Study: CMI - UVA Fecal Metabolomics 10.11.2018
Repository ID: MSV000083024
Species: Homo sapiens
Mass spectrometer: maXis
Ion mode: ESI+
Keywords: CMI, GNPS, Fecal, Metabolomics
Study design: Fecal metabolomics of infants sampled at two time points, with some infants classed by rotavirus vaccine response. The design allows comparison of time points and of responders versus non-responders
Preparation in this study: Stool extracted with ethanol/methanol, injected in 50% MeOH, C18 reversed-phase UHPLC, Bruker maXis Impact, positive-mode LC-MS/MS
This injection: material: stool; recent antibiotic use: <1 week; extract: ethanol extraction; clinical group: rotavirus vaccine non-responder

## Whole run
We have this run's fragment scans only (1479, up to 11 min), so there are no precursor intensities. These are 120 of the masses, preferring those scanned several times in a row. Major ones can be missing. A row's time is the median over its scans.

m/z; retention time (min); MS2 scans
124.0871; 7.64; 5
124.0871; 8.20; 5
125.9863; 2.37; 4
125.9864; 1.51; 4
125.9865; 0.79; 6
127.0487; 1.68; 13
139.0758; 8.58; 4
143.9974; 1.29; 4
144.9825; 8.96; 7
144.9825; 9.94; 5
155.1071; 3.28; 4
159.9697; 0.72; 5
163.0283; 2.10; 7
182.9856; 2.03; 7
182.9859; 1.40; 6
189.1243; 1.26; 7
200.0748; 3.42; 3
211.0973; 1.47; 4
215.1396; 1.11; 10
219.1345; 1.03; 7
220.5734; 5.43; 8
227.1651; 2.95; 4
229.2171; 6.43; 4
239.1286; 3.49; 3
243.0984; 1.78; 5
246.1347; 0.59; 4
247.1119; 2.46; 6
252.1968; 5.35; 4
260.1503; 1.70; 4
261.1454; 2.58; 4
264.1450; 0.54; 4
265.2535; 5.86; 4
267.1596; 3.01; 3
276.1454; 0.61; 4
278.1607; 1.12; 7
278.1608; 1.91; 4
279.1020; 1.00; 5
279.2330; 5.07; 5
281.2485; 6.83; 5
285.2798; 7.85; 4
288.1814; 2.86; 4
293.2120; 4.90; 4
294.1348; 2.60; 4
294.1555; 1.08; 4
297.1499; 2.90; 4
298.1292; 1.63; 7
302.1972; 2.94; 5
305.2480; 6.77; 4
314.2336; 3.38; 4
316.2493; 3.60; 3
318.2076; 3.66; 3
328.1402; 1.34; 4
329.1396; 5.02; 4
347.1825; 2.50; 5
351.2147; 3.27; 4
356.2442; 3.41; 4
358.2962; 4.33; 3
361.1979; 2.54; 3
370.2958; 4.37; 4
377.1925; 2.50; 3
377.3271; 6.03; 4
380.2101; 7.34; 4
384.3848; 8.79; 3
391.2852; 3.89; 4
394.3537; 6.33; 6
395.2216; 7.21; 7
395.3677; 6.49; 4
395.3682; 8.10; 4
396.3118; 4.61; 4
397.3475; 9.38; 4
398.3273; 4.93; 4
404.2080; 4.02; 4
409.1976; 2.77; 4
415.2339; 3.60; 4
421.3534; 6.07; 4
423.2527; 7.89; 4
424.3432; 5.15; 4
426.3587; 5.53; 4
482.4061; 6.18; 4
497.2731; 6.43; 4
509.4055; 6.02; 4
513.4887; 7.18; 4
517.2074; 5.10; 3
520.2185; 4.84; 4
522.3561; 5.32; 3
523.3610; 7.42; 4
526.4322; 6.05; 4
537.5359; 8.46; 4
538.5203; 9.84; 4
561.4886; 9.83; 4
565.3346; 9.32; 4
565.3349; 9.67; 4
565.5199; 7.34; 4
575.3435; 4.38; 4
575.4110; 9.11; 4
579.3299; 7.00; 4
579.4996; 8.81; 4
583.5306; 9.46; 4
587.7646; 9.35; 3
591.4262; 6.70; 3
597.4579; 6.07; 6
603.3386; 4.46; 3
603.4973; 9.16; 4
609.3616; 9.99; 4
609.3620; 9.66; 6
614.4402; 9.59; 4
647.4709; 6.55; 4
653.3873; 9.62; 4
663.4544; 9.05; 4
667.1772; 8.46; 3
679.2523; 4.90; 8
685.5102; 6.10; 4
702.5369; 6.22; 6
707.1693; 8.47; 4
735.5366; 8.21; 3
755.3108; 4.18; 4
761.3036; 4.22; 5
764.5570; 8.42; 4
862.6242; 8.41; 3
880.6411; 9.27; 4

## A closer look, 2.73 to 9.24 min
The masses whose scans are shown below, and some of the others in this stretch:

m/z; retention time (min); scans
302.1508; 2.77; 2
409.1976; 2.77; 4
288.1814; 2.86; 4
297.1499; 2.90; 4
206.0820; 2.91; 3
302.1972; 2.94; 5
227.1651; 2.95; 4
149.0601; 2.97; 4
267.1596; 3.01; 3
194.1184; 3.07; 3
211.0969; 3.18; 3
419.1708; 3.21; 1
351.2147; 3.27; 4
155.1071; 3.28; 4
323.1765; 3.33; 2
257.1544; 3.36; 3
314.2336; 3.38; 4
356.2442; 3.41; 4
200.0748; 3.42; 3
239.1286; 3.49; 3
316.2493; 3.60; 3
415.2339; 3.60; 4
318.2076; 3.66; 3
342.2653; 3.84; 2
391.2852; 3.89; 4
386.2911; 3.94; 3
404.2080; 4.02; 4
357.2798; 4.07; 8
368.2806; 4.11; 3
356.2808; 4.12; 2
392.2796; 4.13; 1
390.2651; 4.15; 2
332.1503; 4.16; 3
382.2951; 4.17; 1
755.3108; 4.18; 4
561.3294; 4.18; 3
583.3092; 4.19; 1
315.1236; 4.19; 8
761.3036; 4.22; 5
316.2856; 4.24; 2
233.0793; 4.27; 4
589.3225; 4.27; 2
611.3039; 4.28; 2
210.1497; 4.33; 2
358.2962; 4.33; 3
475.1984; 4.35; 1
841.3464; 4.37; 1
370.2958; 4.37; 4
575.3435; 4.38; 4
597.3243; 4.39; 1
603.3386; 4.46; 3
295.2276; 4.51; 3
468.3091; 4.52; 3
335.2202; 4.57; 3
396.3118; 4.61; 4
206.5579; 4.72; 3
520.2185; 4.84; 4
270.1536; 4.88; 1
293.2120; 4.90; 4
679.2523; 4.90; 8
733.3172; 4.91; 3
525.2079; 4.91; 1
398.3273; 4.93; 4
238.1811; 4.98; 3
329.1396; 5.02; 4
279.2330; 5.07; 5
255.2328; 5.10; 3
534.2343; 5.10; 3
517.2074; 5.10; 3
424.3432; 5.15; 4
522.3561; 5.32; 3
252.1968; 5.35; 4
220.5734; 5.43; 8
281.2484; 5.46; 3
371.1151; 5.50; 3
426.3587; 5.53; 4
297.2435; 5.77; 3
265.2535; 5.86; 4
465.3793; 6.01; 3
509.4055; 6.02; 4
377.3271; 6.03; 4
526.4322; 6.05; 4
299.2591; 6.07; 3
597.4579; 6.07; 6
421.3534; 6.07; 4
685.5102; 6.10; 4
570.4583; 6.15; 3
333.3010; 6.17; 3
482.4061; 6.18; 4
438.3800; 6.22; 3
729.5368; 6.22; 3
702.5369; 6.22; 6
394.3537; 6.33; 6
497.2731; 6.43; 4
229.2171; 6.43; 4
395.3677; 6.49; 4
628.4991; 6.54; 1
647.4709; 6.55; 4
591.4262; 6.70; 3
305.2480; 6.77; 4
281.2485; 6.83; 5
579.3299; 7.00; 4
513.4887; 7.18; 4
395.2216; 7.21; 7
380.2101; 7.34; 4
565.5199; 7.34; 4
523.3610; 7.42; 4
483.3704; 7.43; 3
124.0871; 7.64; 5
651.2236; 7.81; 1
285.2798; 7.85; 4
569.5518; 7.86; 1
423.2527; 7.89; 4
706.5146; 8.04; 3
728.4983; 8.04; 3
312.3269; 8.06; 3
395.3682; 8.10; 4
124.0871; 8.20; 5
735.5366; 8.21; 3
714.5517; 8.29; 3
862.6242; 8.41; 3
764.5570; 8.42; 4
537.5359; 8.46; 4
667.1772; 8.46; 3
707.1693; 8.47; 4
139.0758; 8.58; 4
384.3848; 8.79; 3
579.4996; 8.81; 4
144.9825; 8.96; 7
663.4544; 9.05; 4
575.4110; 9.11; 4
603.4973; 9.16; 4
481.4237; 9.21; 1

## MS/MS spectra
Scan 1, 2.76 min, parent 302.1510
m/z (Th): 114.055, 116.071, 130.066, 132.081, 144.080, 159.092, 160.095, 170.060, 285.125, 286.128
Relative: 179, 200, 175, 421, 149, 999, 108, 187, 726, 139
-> trp-pro, NC(Cc1c[nH]c2ccccc12)C(=O)N1CCCC1C(=O)O or a close isomer (C16H19N3O3, [M+H]+). Estimated probability 0.91. Likely class: Carboxylic acids and derivatives.
Peaks: m/z 170.060 C11H8NO+ (C5H12N2O2 lost); m/z 159.092 C10H11N2+ (C6H9NO3 lost); m/z 144.080 C10H10N+ (C6H10N2O3 lost); m/z 132.081 C9H10N+ (C7H10N2O3 lost); m/z 130.066 C9H8N+ (C7H12N2O3 lost); m/z 116.071 C5H10NO2+ (C11H10N2O lost); m/z 114.055 C5H8NO2+ (C11H12N2O lost)

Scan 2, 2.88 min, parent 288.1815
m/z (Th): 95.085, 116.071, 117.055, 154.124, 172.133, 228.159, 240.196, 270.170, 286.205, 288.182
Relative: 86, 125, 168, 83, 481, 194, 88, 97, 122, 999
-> The ion is C14H26NO5+. Estimated probability 0.99.
Peaks: m/z 288.182 C14H26NO5+ precursor; m/z 270.170 C14H24NO4+ (H2O lost); m/z 228.159 C12H22NO3+ (C2H4O2 lost); m/z 172.133 C9H18NO2+ (C5H8O3 lost); m/z 117.055 C5H9O3+ (C9H17NO2 lost); m/z 116.071 C5H10NO2+ (C9H16O3 lost); m/z 95.085 C7H11+ (C7H15NO5 lost)

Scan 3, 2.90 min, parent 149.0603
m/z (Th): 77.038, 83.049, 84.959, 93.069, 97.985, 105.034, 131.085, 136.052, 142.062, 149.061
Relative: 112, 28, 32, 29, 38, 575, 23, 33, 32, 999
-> Likely formula C9H8O2 ([M+H]+, ion C9H9O2+). Estimated probability 0.97.
Possible structures for C9H8O2 [M+H]+ (probability): 0.26 Cinnamic acid, O=C(O)C=Cc1ccccc1; 0.04 Vinyl benzoate, C=COC(=O)c1ccccc1; 0.70 not listed
Peaks: m/z 149.061 C9H9O2+ precursor; m/z 105.034 C7H5O+ (C2H4O lost); m/z 83.049 C5H7O+ (C4H2O lost)

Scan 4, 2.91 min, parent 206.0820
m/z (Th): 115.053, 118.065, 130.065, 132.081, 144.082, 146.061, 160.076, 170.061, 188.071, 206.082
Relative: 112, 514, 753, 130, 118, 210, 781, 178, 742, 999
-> [M+H]+ of Indolelactic acid (C11H11NO3); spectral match. O=C(O)C(O)Cc1c[nH]c2ccccc12. Class: Organoheterocyclic compounds / Indoles and derivatives.
Peaks: m/z 206.082 C11H12NO3+ precursor; m/z 188.071 C11H10NO2+ (H2O lost); m/z 170.061 C11H8NO+ (2 H2O lost); m/z 160.076 C10H10NO+ (CH2O2 lost); m/z 146.061 C9H8NO+ (C2H4O2 lost); m/z 144.082 C10H10N+ (CH2O3 lost); m/z 132.081 C9H10N+ from *Cc1c[nH]c2ccccc12; m/z 130.065 C9H8N+ indolylmethyl (quinolinium); m/z 118.065 C8H8N+ from *c1c[nH]c2ccccc12

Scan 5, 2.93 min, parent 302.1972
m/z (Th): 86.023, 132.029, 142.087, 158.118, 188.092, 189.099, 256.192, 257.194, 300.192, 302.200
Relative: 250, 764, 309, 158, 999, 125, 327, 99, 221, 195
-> Likely formula C15H27NO5 ([M+H]+, ion C15H28NO5+). Estimated probability 0.94. Likely class: Carboxylic acids and derivatives.
Peaks: m/z 302.200 C15H28NO5+ precursor; m/z 256.192 C14H26NO3+ (CH2O2 lost); m/z 188.092 C8H14NO4+ (C7H14O lost); m/z 158.118 C8H16NO2+ (C7H12O3 lost); m/z 142.087 C7H12NO2+ (C8H16O3 lost); m/z 132.029 C4H6NO4+ (C11H22O lost); m/z 86.023 C3H4NO2+

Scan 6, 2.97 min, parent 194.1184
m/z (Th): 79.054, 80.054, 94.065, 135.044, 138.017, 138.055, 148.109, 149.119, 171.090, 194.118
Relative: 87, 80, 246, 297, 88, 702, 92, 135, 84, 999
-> Likely formula C11H15NO2 ([M+H]+, ion C11H16NO2+). Estimated probability 0.91.
Possible structures for C11H15NO2 [M+H]+ (probability): 0.19 Butyl 4-aminobenzoate, CCCCOC(=O)c1ccc(N)cc1; 0.13 Isobutamben, CC(C)COC(=O)c1ccc(N)cc1; 0.03 4-(Butylamino)benzoic acid, CCCCNc1ccc(C(=O)O)cc1; 0.65 not listed
Peaks: m/z 194.118 C11H16NO2+ precursor; m/z 149.119 C10H15N+•; m/z 138.055 C7H8NO2+ (C4H8 lost); m/z 135.044 C8H7O2+ (C3H9N lost); m/z 94.065 C6H8N+ (C5H8O2 lost); m/z 79.054 C6H7+ (C5H9NO2 lost)

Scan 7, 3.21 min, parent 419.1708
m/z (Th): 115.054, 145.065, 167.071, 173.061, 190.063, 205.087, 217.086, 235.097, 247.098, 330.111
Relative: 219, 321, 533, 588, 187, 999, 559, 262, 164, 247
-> Tentatively syringaresinol, COc1cc(C2OCC3C(c4cc(OC)c(O)c(OC)c4)OCC23)cc(OC)c1O (C22H26O8, [M+H]+).

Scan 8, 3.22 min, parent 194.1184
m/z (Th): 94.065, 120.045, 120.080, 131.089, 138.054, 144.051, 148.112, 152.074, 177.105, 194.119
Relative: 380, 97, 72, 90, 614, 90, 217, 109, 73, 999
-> Likely formula C11H15NO2 ([M+H]+, ion C11H16NO2+). Estimated probability 0.90.
Possible structures for C11H15NO2 [M+H]+ (probability): 0.18 Butyl 4-aminobenzoate, CCCCOC(=O)c1ccc(N)cc1; 0.10 4-(Butylamino)benzoic acid, CCCCNc1ccc(C(=O)O)cc1; 0.72 not listed
Peaks: m/z 194.119 C11H16NO2+ precursor; m/z 148.112 C10H14N+ (CH2O2 lost); m/z 138.054 C7H8NO2+ (C4H8 lost); m/z 120.080 C8H10N+ (C3H6O2 lost); m/z 120.045 C7H6NO+ (C4H10O lost); m/z 94.065 C6H8N+ (C5H8O2 lost)

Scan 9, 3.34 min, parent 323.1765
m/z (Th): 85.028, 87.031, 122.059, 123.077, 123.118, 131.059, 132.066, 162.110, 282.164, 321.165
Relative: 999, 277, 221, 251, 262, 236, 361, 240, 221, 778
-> Best ion formula, uncertain: C20H23N2O2+. Much of the strong signal is not assigned to this ion.

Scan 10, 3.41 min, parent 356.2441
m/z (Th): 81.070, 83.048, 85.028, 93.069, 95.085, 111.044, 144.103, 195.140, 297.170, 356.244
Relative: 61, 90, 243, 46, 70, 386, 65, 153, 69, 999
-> CAR 12:2;O, C19H33NO5, [M+H]+; acylcarnitine by its class-specific fragments. The places of the oxygens and of any double bond are not determined.
Peaks: m/z 356.244 C19H34NO5+ precursor; m/z 297.170 C16H25O5+ (C3H9N lost); m/z 144.103 C7H14NO2+; m/z 111.044 C6H7O2+; m/z 95.085 C7H11+; m/z 85.028 C4H5O2+; m/z 81.070 C6H9+

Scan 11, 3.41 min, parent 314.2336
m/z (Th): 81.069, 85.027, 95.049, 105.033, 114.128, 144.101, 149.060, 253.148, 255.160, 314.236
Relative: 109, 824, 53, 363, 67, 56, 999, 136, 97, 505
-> [M+H]+ of CAR 10:1, C17H31NO4 (rule-based lipid annotation). The chain is known only by its carbons and double bonds.
Peaks: m/z 314.236 C17H32NO4+ precursor; m/z 255.160 C14H23O4+ (C3H9N lost); m/z 149.060 C9H9O2+; m/z 144.101 C7H14NO2+ (C10H18O2 lost); m/z 114.128 C7H16N+; m/z 105.033 C7H5O+; m/z 95.049 C6H7O+; m/z 85.027 C4H5O2+

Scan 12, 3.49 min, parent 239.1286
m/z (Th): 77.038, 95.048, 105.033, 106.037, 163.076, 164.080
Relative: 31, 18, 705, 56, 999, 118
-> Likely formula C13H18O4 ([M+H]+, ion C13H19O4+). Estimated probability 1.00. Likely class: Benzene and substituted derivatives.
Peaks: m/z 163.076 C10H11O2+ (C3H8O2 lost); m/z 105.033 C7H5O+ (C6H14O3 lost)

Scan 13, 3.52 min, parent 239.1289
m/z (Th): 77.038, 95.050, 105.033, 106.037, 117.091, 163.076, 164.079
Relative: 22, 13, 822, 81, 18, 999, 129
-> Likely formula C13H18O4 ([M+H]+, ion C13H19O4+). Estimated probability 1.00. Likely class: Benzene and substituted derivatives.
Peaks: m/z 163.076 C10H11O2+ (C3H8O2 lost); m/z 105.033 C7H5O+ (C6H14O3 lost)

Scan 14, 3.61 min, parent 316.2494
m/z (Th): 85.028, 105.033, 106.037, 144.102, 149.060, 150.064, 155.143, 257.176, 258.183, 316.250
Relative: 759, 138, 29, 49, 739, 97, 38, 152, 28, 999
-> CAR 10:0, C17H33NO4, [M+H]+; acylcarnitine by its class-specific fragments.
Peaks: m/z 316.250 C17H34NO4+ precursor; m/z 257.176 C14H25O4+ (C3H9N lost); m/z 155.143 C10H19O+ (C7H15NO3 lost); m/z 149.060 C9H9O2+; m/z 144.102 C7H14NO2+ (C10H20O2 lost); m/z 105.033 C7H5O+; m/z 85.028 C4H5O2+

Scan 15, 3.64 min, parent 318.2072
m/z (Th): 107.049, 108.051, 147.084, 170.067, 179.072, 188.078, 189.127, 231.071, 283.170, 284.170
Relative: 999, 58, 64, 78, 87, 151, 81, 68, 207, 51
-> Tentatively Centrolobol, Oc1ccc(CCCCC(O)CCc2ccc(O)cc2)cc1 (C19H24O3, [M+NH4]+). Estimated probability 0.61.
Possible structures for C19H24O3 [M+NH4]+ (probability): 0.61 Centrolobol, Oc1ccc(CCCCC(O)CCc2ccc(O)cc2)cc1; 0.03 4-[6-hydroxy-6-(4-hydroxyphenyl)-3-methylhexyl]phenol, CC(CCc1ccc(O)cc1)CCC(O)c1ccc(O)cc1; 0.36 not listed
Peaks: m/z 283.170 C19H23O2+ (H2O + NH3 lost); m/z 189.127 C13H17O+ (C6H11NO2 lost); m/z 107.049 C7H7O+

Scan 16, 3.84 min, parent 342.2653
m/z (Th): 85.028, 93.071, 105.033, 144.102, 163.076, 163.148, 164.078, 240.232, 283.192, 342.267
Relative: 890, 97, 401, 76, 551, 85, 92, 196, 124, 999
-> Fragments are those of a acylcarnitine. Mass fits CAR 12:1, C19H35NO4, as [M+H]+. Double-bond position and branching are not determined.
Peaks: m/z 342.267 C19H36NO4+ precursor; m/z 283.192 C16H27O4+ (C3H9N lost); m/z 240.232 C15H30NO+ (C4H6O3 lost); m/z 163.148 C12H19+ (C7H17NO4 lost); m/z 163.076 C10H11O2+; m/z 144.102 C7H14NO2+ (C12H22O2 lost); m/z 105.033 C7H5O+; m/z 85.028 C4H5O2+

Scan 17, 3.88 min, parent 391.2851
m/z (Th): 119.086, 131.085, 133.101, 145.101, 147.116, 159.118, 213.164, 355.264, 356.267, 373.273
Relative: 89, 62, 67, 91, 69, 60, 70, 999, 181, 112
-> The ion is C24H39O4+. Estimated probability 1.00. Likely class: Steroids and steroid derivatives.
Peaks: m/z 373.273 C24H37O3+ (H2O lost); m/z 355.264 C24H35O2+ (2 H2O lost); m/z 213.164 C16H21+ (C8H18O4 lost); m/z 147.116 C11H15+; m/z 145.101 C11H13+; m/z 133.101 C10H13+; m/z 119.086 C9H11+

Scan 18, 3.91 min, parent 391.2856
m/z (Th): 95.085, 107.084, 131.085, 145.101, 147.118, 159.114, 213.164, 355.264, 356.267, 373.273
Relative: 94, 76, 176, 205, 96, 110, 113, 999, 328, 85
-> Likely formula C24H40O5 ([M+H-H2O]+, ion C24H39O4+). Estimated probability 0.92. Likely class: Steroids and steroid derivatives.
Possible structures (probability): 0.16 3alpha,12alpha-Dihydroxy-5beta-chol-8-en-24-oic Acid, CC(CCC(=O)O)C1CCC2C3=C(CC(O)C21C)C1(C)CCC(O)CC1CC3 as [M+H]+; 0.10 cholic acid, CC(CCC(=O)O)C1CCC2C3C(O)CC4CC(O)CCC4(C)C3CC(O)C12C as [M+H-H2O]+; 0.03 avicholic acid, CC(CCC(=O)O)C1C(O)CC2C3C(O)CC4CC(O)CCC4(C)C3CCC21C as [M+H-H2O]+; 0.71 not listed
Peaks: m/z 373.273 C24H37O3+ (H2O lost); m/z 355.264 C24H35O2+ (2 H2O lost); m/z 213.164 C16H21+ (C8H18O4 lost); m/z 147.118 C11H15+; m/z 145.101 C11H13+; m/z 131.085 C10H11+; m/z 95.085 C7H11+

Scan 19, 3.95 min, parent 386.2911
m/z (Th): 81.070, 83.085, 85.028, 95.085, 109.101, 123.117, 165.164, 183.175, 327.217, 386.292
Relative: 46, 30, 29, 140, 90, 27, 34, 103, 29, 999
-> Likely formula C21H39NO5 ([M+H]+, ion C21H40NO5+). Estimated probability 0.85.
Peaks: m/z 386.292 C21H40NO5+ precursor; m/z 327.217 C18H31O5+ (C3H9N lost); m/z 183.175 C12H23O+; m/z 165.164 C12H21+; m/z 123.117 C9H15+; m/z 109.101 C8H13+; m/z 95.085 C7H11+; m/z 85.028 C4H5O2+; m/z 83.085 C6H11+; m/z 81.070 C6H9+

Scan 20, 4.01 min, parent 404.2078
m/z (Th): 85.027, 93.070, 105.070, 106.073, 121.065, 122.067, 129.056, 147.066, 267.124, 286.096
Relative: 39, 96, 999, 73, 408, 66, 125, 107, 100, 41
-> Likely formula C22H26O6 ([M+NH4]+, ion C22H30NO6+). Estimated probability 0.94.
Possible structures for C22H26O6 [M+NH4]+ (probability): 0.47 Cc1ccc(C2OC3COC(c4ccc(C)cc4)OC3C(C(O)CO)O2)cc1; 0.09 Cc1ccc(C2OCC(C(O)C(O)C3COC(c4ccc(C)cc4)O3)O2)cc1; 0.04 Cc1ccccc1C1OC2COC(c3ccccc3C)OC2C(C(O)CO)O1; 0.03 Cc1ccc(C2OCC(C3OC(c4ccc(C)cc4)OC3C(O)CO)O2)cc1; 0.37 not listed
Peaks: m/z 147.066 C6H11O4+; m/z 121.065 C8H9O+; m/z 105.070 C8H9+; m/z 93.070 C7H9+

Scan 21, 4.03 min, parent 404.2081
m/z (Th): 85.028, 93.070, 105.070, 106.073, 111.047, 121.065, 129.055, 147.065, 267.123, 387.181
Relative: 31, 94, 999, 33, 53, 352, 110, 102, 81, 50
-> Likely formula C22H26O6 ([M+NH4]+, ion C22H30NO6+). Estimated probability 0.95.
Possible structures for C22H26O6 [M+NH4]+ (probability): 0.47 Cc1ccc(C2OC3COC(c4ccc(C)cc4)OC3C(C(O)CO)O2)cc1; 0.09 Cc1ccc(C2OCC(C(O)C(O)C3COC(c4ccc(C)cc4)O3)O2)cc1; 0.04 Cc1ccccc1C1OC2COC(c3ccccc3C)OC2C(C(O)CO)O1; 0.03 Cc1ccc(C2OCC(C3OC(c4ccc(C)cc4)OC3C(O)CO)O2)cc1; 0.37 not listed
Peaks: m/z 387.181 C22H27O6+ (NH3 lost); m/z 267.123 C14H19O5+ (C8H11NO lost); m/z 147.065 C6H11O4+; m/z 129.055 C6H9O3+; m/z 121.065 C8H9O+; m/z 105.070 C8H9+; m/z 93.070 C7H9+

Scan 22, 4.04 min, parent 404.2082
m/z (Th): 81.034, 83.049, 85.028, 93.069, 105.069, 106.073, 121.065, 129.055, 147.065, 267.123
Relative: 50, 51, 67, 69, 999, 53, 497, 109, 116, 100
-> Likely formula C22H26O6 ([M+NH4]+, ion C22H30NO6+). Estimated probability 0.93.
Possible structures for C22H26O6 [M+NH4]+ (probability): 0.47 Cc1ccc(C2OC3COC(c4ccc(C)cc4)OC3C(C(O)CO)O2)cc1; 0.09 Cc1ccc(C2OCC(C(O)C(O)C3COC(c4ccc(C)cc4)O3)O2)cc1; 0.04 Cc1ccccc1C1OC2COC(c3ccccc3C)OC2C(C(O)CO)O1; 0.03 Cc1ccc(C2OCC(C3OC(c4ccc(C)cc4)OC3C(O)CO)O2)cc1; 0.37 not listed
Peaks: m/z 267.123 C14H19O5+ (C8H11NO lost); m/z 147.065 C6H11O4+; m/z 129.055 C6H9O3+; m/z 121.065 C8H9O+; m/z 105.069 C8H9+; m/z 93.069 C7H9+; m/z 85.028 C4H5O2+; m/z 83.049 C5H7O+; m/z 81.034 C5H5O+

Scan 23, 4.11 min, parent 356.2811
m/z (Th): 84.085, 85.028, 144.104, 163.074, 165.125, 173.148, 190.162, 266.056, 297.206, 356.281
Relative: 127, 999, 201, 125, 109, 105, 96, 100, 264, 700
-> The ion is C20H38NO4+. Estimated probability 0.93. Likely class: Fatty Acyls.
Peaks: m/z 356.281 C20H38NO4+ precursor; m/z 297.206 C17H29O4+ (C3H9N lost); m/z 85.028 C4H5O2+

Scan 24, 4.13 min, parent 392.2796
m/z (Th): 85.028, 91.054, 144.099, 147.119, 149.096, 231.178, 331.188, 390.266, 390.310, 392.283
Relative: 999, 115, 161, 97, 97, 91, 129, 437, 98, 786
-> Low-mass fragments fit 91.054 C7H7+, 85.028 C4H5O2+.

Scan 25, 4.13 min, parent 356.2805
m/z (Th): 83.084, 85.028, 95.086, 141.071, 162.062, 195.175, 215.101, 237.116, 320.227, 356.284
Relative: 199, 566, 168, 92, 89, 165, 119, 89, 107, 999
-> Low-mass fragments fit 95.086 C7H11+, 85.028 C4H5O2+.

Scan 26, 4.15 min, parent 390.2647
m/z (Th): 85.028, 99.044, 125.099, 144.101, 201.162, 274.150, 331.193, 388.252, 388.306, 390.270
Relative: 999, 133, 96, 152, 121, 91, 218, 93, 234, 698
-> Low-mass fragments fit 99.044 C5H7O2+.

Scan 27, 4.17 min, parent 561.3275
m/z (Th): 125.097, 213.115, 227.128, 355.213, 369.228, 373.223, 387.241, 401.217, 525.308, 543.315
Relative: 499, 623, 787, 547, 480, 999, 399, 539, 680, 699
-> Best ion formula, uncertain: C28H49O11+.
Peaks: m/z 543.315 C28H47O10+ (H2O lost); m/z 525.308 C28H45O9+ (2 H2O lost); m/z 401.217 C20H33O8+ (C8H16O3 lost); m/z 373.223 C19H33O7+ (C9H16O4 lost); m/z 369.228 C20H33O6+ (C8H16O5 lost); m/z 355.213 C19H31O6+; m/z 227.128 C12H19O4+; m/z 125.097 C8H13O+

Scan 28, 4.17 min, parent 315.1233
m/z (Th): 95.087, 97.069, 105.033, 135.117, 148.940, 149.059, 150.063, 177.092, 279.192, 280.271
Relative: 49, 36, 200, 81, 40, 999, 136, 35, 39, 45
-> Tentatively Diethylene glycol dibenzoate, O=C(OCCOCCOC(=O)c1ccccc1)c1ccccc1 (C18H18O5, [M+H]+). Estimated probability 0.52.
Possible structures for C18H18O5 [M+H]+ (probability): 0.52 Diethylene glycol dibenzoate, O=C(OCCOCCOC(=O)c1ccccc1)c1ccccc1; 0.48 not listed
Peaks: m/z 149.059 C9H9O2+ (C9H10O3 lost); m/z 135.117 C10H15+ (C8H4O5 lost); m/z 105.033 C7H5O+

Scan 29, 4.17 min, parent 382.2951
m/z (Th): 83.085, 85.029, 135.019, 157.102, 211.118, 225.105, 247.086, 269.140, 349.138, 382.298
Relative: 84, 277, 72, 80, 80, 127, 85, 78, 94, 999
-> Best ion formula, uncertain: C22H40NO4+. This scan alone may not settle the call.

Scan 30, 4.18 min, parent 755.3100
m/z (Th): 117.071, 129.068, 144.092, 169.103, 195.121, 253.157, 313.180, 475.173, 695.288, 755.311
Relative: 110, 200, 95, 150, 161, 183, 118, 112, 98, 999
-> Precursor loses C2H4O2 to 695.288.

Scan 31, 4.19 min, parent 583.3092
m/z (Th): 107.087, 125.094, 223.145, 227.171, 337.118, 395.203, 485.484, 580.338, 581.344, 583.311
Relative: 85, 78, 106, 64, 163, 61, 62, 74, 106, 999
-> Best ion formula, uncertain: C28H48NaO11+. This ion alone may not settle the call.

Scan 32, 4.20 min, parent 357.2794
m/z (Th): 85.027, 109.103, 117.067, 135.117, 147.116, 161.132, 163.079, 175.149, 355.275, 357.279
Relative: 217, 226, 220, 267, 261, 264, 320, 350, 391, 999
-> Best ion formula, uncertain: C24H37O2+.

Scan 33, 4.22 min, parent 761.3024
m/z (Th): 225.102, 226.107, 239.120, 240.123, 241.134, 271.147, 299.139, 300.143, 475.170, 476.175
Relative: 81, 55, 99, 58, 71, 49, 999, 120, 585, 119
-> Best ion formula, uncertain: C39H45N4O12+. This scan alone may not settle the call. Estimated probability 0.62.
Possible structures for C39H44N4O12 [M+H]+ (probability): 0.11 Bilirubin glucuronide, C=CC1=C(C)C(=Cc2[nH]c(Cc3[nH]c(C=C4NC(=O)C(C)=C4C=C)c(C)c3CCC(=O)O)c(CCC(=O)OC3OC(C(=O)O)C(O)C(O)C3O)c2C)NC1=O; 0.07 mono(glucosyluronic acid)bilirubin, C=CC1=C(C)C(=Cc2[nH]c(Cc3[nH]c(C=C4NC(=O)C(C)=C4C=C)c(C)c3CCC(=O)OC3OC(C(=O)O)C(O)C(O)C3O)c(CCC(=O)O)c2C)NC1=O; 0.03 C=CC1=C(C)C(=Cc2[nH]c(Cc3[nH]c(C=C4NC(=O)C(C)=C4C=C)c(C)c3CCC(=O)O)c(CCC(=O)OC3C(O)OC(C(=O)O)C(O)C3O)c2C)NC1=O; 0.03 C=CC1=C(C)C(=CC2=NC(Cc3[nH]c(C=C4NC(=O)C(C)=C4C=C)c(C)c3CCC(=O)OC3OC(C(=O)O)C(O)C(O)C3O)C(CCC(=O)O)=C2C)NC1=O; 0.76 not listed
Peaks: m/z 475.170 C23H27N2O9+; m/z 299.139 C17H19N2O3+; m/z 241.134 C15H17N2O+; m/z 240.123 C12H18NO4+; m/z 226.107 C11H16NO4+; m/z 225.102 C14H13N2O+

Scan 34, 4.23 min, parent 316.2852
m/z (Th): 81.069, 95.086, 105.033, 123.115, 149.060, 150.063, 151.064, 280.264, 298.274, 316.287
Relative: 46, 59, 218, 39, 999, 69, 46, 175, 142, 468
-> Likely formula C18H37NO3 ([M+H]+, ion C18H38NO3+).

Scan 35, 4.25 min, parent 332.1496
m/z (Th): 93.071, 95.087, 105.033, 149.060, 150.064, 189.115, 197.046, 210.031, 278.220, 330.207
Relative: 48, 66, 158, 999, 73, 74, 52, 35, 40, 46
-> Best ion formula, uncertain: C18H22NO5+. Estimated probability 0.86.
Peaks: m/z 149.060 C9H9O2+ (C9H13NO3 lost); m/z 105.033 C7H5O+

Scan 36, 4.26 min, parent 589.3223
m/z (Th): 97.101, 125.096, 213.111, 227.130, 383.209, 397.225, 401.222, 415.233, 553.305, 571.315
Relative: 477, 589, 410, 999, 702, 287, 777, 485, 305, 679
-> The ion is C29H49O12+. This scan alone may not settle the call.

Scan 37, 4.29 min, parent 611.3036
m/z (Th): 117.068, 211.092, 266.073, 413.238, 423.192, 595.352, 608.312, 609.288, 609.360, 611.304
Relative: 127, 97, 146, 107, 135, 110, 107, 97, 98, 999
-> The ion is C29H48NaO12+. This ion alone may not settle the call.

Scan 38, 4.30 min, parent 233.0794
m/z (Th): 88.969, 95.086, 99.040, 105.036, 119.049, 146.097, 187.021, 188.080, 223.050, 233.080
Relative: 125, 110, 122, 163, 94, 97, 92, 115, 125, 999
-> Best ion formula, uncertain: C11H14NaO4+. This scan alone may not settle the call.

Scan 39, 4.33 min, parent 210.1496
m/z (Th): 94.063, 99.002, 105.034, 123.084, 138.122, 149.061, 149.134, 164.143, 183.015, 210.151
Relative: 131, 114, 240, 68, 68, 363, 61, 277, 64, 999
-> Precursor loses CH2O2 to 164.143. Low-mass fragments fit 164.143 C11H18N+.

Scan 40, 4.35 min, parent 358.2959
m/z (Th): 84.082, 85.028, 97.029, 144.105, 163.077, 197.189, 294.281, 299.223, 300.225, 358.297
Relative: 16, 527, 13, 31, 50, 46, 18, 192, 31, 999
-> Best ion formula, uncertain: C20H40NO4+. This scan alone may not settle the call. Estimated probability 0.89.
Peaks: m/z 358.297 C20H40NO4+ precursor; m/z 85.028 C4H5O2+

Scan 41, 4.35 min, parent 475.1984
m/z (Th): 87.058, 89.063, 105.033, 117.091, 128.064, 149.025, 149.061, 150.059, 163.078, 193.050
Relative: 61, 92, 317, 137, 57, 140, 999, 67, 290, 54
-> Best ion formula, uncertain: C25H31O9+. This scan alone may not settle the call. Estimated probability 0.73.
Possible structures for C25H30O9 [M+H]+ (probability): 0.28 O=C(OCCOCCOCCOCCOCCOC(=O)c1ccccc1)C(=O)c1ccccc1; 0.72 not listed
Peaks: m/z 193.050 C10H9O4+; m/z 149.061 C9H9O2+; m/z 117.091 C6H13O2+; m/z 105.033 C7H5O+

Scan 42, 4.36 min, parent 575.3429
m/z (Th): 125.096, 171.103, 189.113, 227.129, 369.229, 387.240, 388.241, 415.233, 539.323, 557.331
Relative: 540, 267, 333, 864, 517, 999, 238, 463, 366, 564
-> The ion is C29H51O11+. Estimated probability 0.96. Likely class: Glycerolipids.
Peaks: m/z 557.331 C29H49O10+ (H2O lost); m/z 539.323 C29H47O9+ (2 H2O lost); m/z 415.233 C21H35O8+ (C8H16O3 lost); m/z 369.229 C20H33O6+; m/z 189.113 C9H17O4+; m/z 171.103 C9H15O3+; m/z 125.096 C8H13O+

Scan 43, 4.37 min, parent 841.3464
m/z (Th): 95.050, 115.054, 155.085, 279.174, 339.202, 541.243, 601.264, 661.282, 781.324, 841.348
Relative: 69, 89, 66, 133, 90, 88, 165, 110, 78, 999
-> Precursor loses C2H4O2 to 781.324, C6H12O6 to 661.282. Low-mass fragments fit 115.054 C9H7+.

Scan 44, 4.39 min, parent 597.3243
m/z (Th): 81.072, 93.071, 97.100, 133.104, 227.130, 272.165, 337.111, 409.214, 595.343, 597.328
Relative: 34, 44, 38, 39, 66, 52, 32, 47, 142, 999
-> No confident match or formula.

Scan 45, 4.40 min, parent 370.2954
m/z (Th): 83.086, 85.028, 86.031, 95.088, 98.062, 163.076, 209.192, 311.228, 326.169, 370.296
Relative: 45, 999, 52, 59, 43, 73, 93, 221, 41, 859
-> Best ion formula, uncertain: C21H40NO4+. Estimated probability 0.89.
Peaks: m/z 370.296 C21H40NO4+ precursor; m/z 163.076 C10H11O2+; m/z 85.028 C4H5O2+; m/z 83.086 C6H11+

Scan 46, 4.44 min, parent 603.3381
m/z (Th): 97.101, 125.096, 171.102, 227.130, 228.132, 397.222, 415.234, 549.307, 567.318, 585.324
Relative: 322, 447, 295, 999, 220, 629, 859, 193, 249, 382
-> The ion is C30H51O12+. Estimated probability 0.99.
Peaks: m/z 567.318 C30H47O10+ (2 H2O lost); m/z 549.307 C30H45O9+ (3 H2O lost); m/z 415.234 C21H35O8+ (C9H16O4 lost); m/z 397.222 C21H33O7+; m/z 171.102 C9H15O3+; m/z 125.096 C8H13O+; m/z 97.101 C7H13+

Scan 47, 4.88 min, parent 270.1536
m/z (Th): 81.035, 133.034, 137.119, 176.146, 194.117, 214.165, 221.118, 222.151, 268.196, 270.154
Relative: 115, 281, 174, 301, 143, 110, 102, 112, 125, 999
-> Precursor loses CH4S to 222.151.

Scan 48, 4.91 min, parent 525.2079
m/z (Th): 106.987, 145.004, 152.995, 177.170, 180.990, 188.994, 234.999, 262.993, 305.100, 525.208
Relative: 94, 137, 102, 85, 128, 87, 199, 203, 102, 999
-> Unknown.

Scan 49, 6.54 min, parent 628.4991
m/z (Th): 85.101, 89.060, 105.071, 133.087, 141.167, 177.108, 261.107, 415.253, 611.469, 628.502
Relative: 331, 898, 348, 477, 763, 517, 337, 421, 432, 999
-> Low-mass fragments fit 89.060 C4H9O2+, 85.101 C6H13+. Often a marker: 89.060 (polyethylene glycol unit); isomers are possible.

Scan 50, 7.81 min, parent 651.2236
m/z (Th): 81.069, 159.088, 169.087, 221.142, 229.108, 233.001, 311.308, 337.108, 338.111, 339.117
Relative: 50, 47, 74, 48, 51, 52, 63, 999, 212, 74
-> Best ion formula, uncertain: C36H36NaO10+. This scan alone may not settle the call. Estimated probability 0.77.
Peaks: m/z 337.108 C20H17O5+; m/z 81.069 C6H9+

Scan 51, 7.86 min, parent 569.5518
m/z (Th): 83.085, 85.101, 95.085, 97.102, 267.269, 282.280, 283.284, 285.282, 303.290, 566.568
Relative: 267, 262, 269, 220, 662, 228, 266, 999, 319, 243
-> Best ion formula, uncertain: C36H73O4+.

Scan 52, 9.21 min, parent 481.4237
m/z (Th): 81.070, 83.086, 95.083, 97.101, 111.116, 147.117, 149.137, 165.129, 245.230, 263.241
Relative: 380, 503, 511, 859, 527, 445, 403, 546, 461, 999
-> Low-mass fragments fit 147.117 C11H15+, 97.101 C7H13+, 81.070 C6H9+.

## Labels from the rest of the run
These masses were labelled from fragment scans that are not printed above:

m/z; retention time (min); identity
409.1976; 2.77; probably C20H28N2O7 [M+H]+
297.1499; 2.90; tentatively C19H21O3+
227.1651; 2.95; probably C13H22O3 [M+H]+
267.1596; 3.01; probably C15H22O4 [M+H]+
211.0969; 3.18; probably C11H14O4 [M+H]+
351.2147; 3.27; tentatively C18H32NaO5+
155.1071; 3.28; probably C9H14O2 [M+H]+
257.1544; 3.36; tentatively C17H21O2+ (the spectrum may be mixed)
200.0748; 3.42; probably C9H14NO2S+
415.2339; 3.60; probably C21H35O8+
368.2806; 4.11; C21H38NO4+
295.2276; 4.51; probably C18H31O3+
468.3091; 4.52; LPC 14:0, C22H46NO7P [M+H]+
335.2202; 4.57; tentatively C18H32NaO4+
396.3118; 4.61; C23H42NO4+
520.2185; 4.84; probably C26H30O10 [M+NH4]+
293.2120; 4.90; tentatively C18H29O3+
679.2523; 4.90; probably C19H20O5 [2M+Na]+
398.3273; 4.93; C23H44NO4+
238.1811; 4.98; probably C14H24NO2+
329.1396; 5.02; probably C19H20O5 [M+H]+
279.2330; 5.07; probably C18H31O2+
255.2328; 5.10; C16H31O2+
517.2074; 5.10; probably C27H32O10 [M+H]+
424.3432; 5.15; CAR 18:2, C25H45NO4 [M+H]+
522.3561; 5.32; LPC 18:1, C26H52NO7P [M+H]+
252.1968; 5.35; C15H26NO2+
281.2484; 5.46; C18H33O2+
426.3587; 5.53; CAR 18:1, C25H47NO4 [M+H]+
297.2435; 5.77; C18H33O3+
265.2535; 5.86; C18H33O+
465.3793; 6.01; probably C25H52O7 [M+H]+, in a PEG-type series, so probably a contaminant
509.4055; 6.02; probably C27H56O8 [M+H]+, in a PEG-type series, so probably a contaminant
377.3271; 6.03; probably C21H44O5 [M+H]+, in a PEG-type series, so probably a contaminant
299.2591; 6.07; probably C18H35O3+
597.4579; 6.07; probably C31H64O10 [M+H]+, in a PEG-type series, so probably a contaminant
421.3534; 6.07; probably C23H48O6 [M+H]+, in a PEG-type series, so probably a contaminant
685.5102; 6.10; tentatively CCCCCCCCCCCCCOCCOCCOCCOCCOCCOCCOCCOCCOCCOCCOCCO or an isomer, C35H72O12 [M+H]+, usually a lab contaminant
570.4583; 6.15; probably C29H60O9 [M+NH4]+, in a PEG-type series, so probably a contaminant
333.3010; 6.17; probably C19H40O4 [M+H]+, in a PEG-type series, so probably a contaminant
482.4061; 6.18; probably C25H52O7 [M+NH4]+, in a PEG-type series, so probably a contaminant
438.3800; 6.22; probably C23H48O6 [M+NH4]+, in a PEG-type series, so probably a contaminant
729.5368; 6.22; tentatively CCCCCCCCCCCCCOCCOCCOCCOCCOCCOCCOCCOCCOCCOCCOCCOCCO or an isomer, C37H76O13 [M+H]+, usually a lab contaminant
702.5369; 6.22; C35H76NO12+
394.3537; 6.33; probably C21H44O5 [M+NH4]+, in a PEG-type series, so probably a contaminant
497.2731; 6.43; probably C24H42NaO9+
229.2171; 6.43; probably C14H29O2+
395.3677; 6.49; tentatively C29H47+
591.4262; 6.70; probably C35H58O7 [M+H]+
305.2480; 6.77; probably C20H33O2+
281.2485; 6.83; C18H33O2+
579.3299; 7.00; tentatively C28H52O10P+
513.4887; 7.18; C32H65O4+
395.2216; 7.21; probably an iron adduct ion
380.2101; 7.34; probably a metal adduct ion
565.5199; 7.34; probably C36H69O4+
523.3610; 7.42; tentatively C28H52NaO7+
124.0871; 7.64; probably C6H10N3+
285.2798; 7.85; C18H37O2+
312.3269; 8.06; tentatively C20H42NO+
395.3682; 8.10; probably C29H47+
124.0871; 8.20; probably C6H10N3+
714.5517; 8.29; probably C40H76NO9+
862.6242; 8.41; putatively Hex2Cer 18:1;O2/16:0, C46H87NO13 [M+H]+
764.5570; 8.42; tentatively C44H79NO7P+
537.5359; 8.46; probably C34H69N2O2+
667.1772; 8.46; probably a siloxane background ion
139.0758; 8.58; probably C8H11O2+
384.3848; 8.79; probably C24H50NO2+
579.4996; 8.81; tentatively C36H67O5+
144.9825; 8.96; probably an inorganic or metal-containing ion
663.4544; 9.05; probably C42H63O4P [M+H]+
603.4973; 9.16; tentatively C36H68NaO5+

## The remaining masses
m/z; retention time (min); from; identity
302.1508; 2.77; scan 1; trp-pro or an isomer, C16H19N3O3 [M+H]+
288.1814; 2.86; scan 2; C14H26NO5+
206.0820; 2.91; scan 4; putatively Indolelactic acid, C11H11NO3 [M+H]+
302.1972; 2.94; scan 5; probably C15H27NO5 [M+H]+
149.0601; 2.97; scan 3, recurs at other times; probably C9H8O2 [M+H]+ (perhaps background, or a peak's tail)
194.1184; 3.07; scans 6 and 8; probably C11H15NO2 [M+H]+
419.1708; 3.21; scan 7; tentatively syringaresinol, C22H26O8 [M+H]+
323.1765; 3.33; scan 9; tentatively C20H23N2O2+ (the spectrum may be mixed)
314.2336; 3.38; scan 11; CAR 10:1, C17H31NO4 [M+H]+
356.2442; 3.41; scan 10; CAR 12:2;O, C19H33NO5 [M+H]+
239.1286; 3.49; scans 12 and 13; probably C13H18O4 [M+H]+
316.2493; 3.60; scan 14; CAR 10:0, C17H33NO4 [M+H]+
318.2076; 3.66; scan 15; tentatively Centrolobol, C19H24O3 [M+NH4]+
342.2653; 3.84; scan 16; CAR 12:1, C19H35NO4 [M+H]+
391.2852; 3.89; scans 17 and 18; probably C24H40O5 [M+H-H2O]+
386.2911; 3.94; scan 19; probably C21H39NO5 [M+H]+
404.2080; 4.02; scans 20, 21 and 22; probably C22H26O6 [M+NH4]+
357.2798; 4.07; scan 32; tentatively C24H37O2+
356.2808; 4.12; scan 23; C20H38NO4+
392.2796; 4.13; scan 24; no label
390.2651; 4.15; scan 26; no label
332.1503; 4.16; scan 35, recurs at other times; tentatively C18H22NO5+ (perhaps background, or a peak's tail)
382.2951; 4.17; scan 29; tentatively C22H40NO4+
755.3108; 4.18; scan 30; no label
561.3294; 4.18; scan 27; tentatively C28H49O11+
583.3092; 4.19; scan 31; tentatively C28H48NaO11+
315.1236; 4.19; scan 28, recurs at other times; tentatively Diethylene glycol dibenzoate, C18H18O5 [M+H]+, usually a lab contaminant (perhaps background, or a peak's tail)
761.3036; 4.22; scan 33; tentatively C39H45N4O12+
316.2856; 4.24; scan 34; probably C18H37NO3 [M+H]+
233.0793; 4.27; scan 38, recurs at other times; tentatively C11H14NaO4+ (perhaps background, or a peak's tail)
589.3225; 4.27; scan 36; probably C29H49O12+
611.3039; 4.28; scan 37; probably C29H48NaO12+
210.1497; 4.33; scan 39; no label
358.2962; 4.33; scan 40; tentatively C20H40NO4+
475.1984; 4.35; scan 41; tentatively C25H31O9+
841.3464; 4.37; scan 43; no label
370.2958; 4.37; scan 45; tentatively C21H40NO4+
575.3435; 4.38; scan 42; C29H51O11+
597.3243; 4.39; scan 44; no label
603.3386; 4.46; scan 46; C30H51O12+
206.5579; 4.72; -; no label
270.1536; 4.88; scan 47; no label
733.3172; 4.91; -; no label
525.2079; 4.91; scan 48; no label
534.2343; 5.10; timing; probably [M+NH4]+ of the molecule that gives 517.2074 (C27H32O10)
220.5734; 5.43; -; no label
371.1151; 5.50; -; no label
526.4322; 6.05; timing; probably [M+NH4]+ of the molecule that gives 509.4055 (C27H56O8), in a PEG-type series, so probably a contaminant
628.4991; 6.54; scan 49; no label
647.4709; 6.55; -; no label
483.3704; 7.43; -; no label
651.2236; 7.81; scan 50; tentatively C36H36NaO10+
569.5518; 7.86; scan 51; tentatively C36H73O4+
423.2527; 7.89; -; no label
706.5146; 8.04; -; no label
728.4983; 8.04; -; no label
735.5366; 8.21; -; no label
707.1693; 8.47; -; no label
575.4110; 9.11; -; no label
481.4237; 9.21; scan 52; no label

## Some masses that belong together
- At 5.10 min, 2 masses probably come from one molecule, C27H32O10: 517.2074 [M+H]+ and 534.2343 [M+NH4]+.
- At 6.02 min, 2 masses probably come from one molecule, C27H56O8, in a PEG-type series, so probably a contaminant: 509.4055 [M+H]+ and 526.4322 [M+NH4]+.